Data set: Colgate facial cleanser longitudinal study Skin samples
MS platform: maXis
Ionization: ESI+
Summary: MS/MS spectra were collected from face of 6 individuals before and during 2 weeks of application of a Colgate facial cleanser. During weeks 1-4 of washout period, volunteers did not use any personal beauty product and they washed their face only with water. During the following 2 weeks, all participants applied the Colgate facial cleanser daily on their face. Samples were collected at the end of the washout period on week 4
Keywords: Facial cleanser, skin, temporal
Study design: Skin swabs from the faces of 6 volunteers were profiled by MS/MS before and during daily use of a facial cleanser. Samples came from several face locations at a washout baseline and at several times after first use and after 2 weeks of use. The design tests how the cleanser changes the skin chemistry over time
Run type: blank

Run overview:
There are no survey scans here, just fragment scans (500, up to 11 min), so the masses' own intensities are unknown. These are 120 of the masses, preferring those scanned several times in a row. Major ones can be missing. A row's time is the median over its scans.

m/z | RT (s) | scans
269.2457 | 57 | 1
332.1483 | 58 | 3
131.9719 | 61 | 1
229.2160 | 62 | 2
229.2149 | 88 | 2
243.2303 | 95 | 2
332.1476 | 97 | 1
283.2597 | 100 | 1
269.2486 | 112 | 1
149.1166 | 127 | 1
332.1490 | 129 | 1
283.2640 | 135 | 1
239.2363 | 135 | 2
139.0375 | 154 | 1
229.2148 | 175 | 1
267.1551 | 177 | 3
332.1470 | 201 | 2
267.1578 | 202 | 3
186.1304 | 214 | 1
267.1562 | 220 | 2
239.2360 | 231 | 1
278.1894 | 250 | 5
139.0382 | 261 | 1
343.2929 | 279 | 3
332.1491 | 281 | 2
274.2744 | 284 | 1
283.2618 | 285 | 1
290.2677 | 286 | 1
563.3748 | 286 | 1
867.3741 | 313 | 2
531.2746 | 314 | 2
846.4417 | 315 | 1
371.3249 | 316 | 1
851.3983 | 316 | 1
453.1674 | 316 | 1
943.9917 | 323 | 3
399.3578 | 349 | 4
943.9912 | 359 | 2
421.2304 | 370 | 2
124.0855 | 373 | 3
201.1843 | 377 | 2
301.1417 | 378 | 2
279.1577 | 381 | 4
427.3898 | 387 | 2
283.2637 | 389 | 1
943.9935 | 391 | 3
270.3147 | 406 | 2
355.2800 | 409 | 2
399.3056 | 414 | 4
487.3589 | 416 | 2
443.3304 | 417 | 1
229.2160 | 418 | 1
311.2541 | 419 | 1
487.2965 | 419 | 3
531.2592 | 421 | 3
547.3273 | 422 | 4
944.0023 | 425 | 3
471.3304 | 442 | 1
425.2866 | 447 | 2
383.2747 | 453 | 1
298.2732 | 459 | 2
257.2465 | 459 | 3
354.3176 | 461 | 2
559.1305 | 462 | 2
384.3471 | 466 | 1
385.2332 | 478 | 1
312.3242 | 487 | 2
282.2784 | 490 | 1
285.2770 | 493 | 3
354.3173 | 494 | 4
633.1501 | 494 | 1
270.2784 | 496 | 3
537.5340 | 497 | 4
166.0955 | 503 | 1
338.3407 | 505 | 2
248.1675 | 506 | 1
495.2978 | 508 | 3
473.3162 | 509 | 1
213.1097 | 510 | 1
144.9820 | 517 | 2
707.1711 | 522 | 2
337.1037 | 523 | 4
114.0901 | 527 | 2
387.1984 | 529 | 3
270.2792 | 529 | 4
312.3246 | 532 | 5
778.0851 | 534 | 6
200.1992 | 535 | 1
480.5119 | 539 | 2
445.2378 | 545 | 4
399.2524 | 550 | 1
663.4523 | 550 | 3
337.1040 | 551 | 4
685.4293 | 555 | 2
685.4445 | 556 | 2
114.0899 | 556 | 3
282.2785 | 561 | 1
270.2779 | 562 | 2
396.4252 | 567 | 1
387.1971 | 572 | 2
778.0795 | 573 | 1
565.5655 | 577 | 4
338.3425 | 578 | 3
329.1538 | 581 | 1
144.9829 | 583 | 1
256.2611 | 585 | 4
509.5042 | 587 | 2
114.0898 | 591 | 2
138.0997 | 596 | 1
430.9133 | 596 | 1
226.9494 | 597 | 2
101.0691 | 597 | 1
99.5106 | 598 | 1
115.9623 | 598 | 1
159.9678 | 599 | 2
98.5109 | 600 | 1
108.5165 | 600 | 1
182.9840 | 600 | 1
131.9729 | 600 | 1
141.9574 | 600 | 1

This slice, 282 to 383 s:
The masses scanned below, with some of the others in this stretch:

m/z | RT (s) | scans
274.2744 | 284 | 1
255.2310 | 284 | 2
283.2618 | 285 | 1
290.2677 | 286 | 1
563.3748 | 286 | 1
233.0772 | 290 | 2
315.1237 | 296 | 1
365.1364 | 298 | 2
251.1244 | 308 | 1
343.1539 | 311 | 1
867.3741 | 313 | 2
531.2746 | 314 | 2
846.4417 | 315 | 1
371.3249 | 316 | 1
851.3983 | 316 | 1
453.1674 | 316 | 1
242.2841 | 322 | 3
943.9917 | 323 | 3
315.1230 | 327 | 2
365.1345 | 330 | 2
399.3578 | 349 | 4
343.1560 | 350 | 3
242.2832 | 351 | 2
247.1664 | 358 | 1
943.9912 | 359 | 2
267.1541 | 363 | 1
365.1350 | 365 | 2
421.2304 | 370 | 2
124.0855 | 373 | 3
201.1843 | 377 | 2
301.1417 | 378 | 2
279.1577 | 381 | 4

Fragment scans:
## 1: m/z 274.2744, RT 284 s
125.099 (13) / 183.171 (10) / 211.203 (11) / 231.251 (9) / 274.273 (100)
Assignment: The ion is C16H36NO2+. A better scan would help confirm this.

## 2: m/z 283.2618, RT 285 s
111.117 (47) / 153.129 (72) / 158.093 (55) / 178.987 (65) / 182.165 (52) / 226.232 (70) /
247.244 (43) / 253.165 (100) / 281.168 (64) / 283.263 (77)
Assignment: Tentative composition C18H35O2+. A better scan would help confirm this. Much of the strong signal is not assigned to this ion.

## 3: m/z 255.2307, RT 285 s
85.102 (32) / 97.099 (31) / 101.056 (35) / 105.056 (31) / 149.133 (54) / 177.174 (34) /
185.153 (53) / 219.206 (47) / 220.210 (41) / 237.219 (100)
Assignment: Ion C16H31O2+, likely [M+H]+ of C16H30O2; structure open. Much of the strong signal is not assigned to this ion.

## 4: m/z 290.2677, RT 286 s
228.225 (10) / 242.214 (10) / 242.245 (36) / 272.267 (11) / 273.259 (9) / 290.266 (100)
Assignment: Tentative composition C16H36NO3+. A better scan would help confirm this.

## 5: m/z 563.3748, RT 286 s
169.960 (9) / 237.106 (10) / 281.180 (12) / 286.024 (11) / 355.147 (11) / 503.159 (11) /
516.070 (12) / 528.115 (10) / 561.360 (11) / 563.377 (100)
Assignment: Tentative composition C27H56NaO10+. Another ion of the same compound would help confirm this.

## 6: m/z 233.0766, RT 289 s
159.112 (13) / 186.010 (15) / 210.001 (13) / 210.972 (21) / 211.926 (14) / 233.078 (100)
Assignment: Tentative composition C11H14NaO4+. A better scan would help confirm this.

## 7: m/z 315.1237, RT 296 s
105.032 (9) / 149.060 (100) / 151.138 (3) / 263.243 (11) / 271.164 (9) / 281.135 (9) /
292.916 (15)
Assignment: Tentative composition C18H19O5+. A better scan would help confirm this. (p = 0.83).
Peaks: 149.060: C9H9O2+

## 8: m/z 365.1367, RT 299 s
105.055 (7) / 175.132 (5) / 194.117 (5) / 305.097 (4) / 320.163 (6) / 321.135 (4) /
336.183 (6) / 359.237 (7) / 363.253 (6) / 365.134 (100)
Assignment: Tentative composition C20H22NaO5+. Another ion of the same compound would help confirm this.

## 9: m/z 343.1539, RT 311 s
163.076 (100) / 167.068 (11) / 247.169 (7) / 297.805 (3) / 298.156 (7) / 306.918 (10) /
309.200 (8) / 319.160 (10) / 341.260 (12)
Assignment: Ion C20H23O5+, likely [M+H]+ of C20H22O5; structure open. (p = 0.70).
Peaks: 163.076: C10H11O2+
Ranked candidates for C20H22O5 [M+H]+: Di(propylene glycol) dibenzoate, CC(COCC(C)OC(=O)c1ccccc1)OC(=O)c1ccccc1, p=49%; none of these, p=51%

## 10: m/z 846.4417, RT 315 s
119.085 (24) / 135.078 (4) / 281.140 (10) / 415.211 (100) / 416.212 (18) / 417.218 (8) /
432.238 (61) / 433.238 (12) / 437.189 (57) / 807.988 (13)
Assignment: Ion C48H64NO12+, likely [2M+NH4]+ of C24H30O6; structure open. Another ion of the same compound would help confirm this. (p = 0.82).
Peaks: 437.189: C33H25O+; 433.238: C28H33O4+; 432.238: C24H34NO6+; 416.212: C16H34NO11+; 415.211: C24H31O6+; 119.085: C9H11+

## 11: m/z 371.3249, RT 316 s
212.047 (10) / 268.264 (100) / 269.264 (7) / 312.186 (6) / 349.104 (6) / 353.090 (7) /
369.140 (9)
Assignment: Tentative composition C21H43N2O3+. A better scan would help confirm this. (p = 0.80).
Peaks: 268.264: C17H34NO+

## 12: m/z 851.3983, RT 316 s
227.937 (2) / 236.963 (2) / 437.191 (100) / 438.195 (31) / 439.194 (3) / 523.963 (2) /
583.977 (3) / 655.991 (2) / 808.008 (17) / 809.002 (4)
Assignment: Elutes with scan 10, and together they fit one molecule, C24H30O6, as [2M+NH4]+ there and [2M+Na]+ here. That would make the ion C48H60NaO12+.

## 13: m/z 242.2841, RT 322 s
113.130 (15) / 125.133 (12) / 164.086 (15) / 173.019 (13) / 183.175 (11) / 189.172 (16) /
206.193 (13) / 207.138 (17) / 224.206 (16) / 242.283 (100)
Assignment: Tentative composition C16H36N+.

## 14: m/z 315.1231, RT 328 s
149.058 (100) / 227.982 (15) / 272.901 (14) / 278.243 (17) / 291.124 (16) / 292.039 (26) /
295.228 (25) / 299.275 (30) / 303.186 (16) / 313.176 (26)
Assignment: The ion is C18H19O5+. A better scan would help confirm this. Much of the strong signal is not assigned to this ion.

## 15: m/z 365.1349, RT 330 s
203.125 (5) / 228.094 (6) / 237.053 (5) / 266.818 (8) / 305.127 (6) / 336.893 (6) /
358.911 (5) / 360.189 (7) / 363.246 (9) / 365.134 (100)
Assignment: Tentative composition C20H22NaO5+. Another ion of the same compound would help confirm this.

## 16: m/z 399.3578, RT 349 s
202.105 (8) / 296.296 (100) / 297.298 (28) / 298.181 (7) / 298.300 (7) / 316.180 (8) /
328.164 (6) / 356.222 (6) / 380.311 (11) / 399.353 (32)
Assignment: Ion C23H47N2O3+, likely [M+H]+ of C23H46N2O3; structure open. (p = 0.74). Class: Carboxylic acids and derivatives. A better scan would help confirm this.
Peaks: 296.296: C19H38NO+
Ranked candidates for C23H46N2O3 [M+H]+: pendecamaine, CCCCCCCCCCCCCCCC(=O)NCCC[N+](C)(C)CC(=O)[O-], p=28%; none of these, p=72%

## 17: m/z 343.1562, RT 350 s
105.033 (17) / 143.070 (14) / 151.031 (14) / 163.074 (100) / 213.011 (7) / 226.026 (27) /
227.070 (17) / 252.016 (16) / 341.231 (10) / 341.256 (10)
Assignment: [M+H]+ of C20H22O5; best candidate, uncertain: Di(propylene glycol) dibenzoate, CC(COCC(C)OC(=O)c1ccccc1)OC(=O)c1ccccc1. A better scan would help confirm this. (p = 0.69).
Peaks: 227.070: C14H11O3+; 163.074: C10H11O2+; 143.070: C7H11O3+; 105.033: C7H5O+
Ranked candidates for C20H22O5 [M+H]+: Di(propylene glycol) dibenzoate, CC(COCC(C)OC(=O)c1ccccc1)OC(=O)c1ccccc1, p=69%; none of these, p=31%

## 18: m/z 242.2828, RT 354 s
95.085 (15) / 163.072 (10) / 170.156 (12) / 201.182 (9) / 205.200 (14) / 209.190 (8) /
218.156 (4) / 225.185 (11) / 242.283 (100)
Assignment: Tentative composition C16H36N+.

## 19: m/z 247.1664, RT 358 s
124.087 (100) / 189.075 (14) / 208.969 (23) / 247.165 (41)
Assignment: Tentative composition C12H19N6+. A better scan would help confirm this. (p = 0.90).
Peaks: 247.165: C12H19N6+ (precursor); 124.087: C6H10N3+

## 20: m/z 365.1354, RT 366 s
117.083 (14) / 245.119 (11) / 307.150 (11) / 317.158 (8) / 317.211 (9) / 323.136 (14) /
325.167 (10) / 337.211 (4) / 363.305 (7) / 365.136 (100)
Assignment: The ion is C20H22NaO5+. Another ion of the same compound would help confirm this.

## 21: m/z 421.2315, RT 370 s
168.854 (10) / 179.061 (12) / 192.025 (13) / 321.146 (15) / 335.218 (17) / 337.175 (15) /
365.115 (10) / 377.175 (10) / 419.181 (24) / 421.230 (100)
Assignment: The ion is C18H39NaO7P+. A better scan would help confirm this.

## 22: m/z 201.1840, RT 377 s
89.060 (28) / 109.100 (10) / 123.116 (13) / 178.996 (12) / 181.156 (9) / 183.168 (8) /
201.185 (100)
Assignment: Ion C12H25O2+, likely [M+H]+ of C12H24O2; structure open. (p = 0.74).
Peaks: 201.185: C12H25O2+ (precursor); 123.116: C9H15+
Ranked candidates for C12H24O2 [M+H]+: Octyl butyrate, CCCCCCCCOC(=O)CCC, p=35%; Dodecanoic acid, CCCCCCCCCCCC(=O)O, p=5%; Octyl isobutyrate, CCCCCCCCOC(=O)C(C)C, p=5%; 4,4-dimethylhexyl 2-methylpropanoate, CCC(C)(C)CCCOC(=O)C(C)C, p=4%; none of these, p=51%

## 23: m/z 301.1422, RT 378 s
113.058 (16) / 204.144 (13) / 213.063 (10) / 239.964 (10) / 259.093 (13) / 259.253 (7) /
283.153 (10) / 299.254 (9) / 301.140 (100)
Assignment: Tentative composition C16H22NaO4+. A better scan would help confirm this.

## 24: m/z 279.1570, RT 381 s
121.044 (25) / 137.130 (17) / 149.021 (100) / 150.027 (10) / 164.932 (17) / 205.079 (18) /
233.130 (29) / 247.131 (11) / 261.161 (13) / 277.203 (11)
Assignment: The ion is C16H23O4+. A better scan would help confirm this. Much of the strong signal is not assigned to this ion.

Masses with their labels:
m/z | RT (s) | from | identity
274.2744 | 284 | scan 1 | probably C16H36NO2+
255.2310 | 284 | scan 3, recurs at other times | probably C16H30O2 [M+H]+ (the spectrum may be mixed) (perhaps background, or a peak's tail)
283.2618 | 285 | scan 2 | tentatively C18H35O2+ (the spectrum may be mixed)
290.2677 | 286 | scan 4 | tentatively C16H36NO3+
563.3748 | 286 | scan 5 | tentatively C27H56NaO10+
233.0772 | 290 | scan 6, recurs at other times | tentatively C11H14NaO4+ (perhaps background, or a peak's tail)
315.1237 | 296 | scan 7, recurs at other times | tentatively C18H19O5+ (perhaps background, or a peak's tail)
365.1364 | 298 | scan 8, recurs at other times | tentatively C20H22NaO5+ (perhaps background, or a peak's tail)
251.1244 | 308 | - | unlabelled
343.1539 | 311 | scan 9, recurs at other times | probably C20H22O5 [M+H]+ (perhaps background, or a peak's tail)
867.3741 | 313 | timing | probably [2M+K]+ of the molecule that gives 846.4417 (C24H30O6)
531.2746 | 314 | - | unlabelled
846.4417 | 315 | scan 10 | probably C24H30O6 [2M+NH4]+
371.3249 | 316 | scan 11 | tentatively C21H43N2O3+
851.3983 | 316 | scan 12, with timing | probably [2M+Na]+ of the molecule that gives 846.4417 (C24H30O6)
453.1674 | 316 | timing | probably [M+K]+ of the molecule that gives 846.4417 (C24H30O6)
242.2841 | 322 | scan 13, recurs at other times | tentatively C16H36N+ (perhaps background, or a peak's tail)
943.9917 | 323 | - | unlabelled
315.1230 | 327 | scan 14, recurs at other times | probably C18H19O5+ (the spectrum may be mixed) (perhaps background, or a peak's tail)
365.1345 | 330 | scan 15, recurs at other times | tentatively C20H22NaO5+ (perhaps background, or a peak's tail)
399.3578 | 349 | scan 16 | probably C23H46N2O3 [M+H]+
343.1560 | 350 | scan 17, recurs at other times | tentatively Di(propylene glycol) dibenzoate, C20H22O5 [M+H]+, usually a lab contaminant (perhaps background, or a peak's tail)
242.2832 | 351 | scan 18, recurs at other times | tentatively C16H36N+ (perhaps background, or a peak's tail)
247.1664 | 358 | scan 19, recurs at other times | tentatively C12H19N6+ (perhaps background, or a peak's tail)
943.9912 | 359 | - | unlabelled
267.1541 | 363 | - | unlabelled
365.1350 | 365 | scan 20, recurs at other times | probably C20H22NaO5+ (perhaps background, or a peak's tail)
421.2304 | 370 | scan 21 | probably C18H39NaO7P+
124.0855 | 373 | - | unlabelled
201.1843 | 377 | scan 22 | probably C12H24O2 [M+H]+
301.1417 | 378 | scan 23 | tentatively C16H22NaO4+
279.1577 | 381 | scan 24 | probably C16H23O4+ (the spectrum may be mixed)

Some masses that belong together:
- At 315 s, 4 masses probably come from one molecule, C24H30O6: 846.4417 [2M+NH4]+, 453.1674 [M+K]+, 851.3983 [2M+Na]+ and 867.3741 [2M+K]+.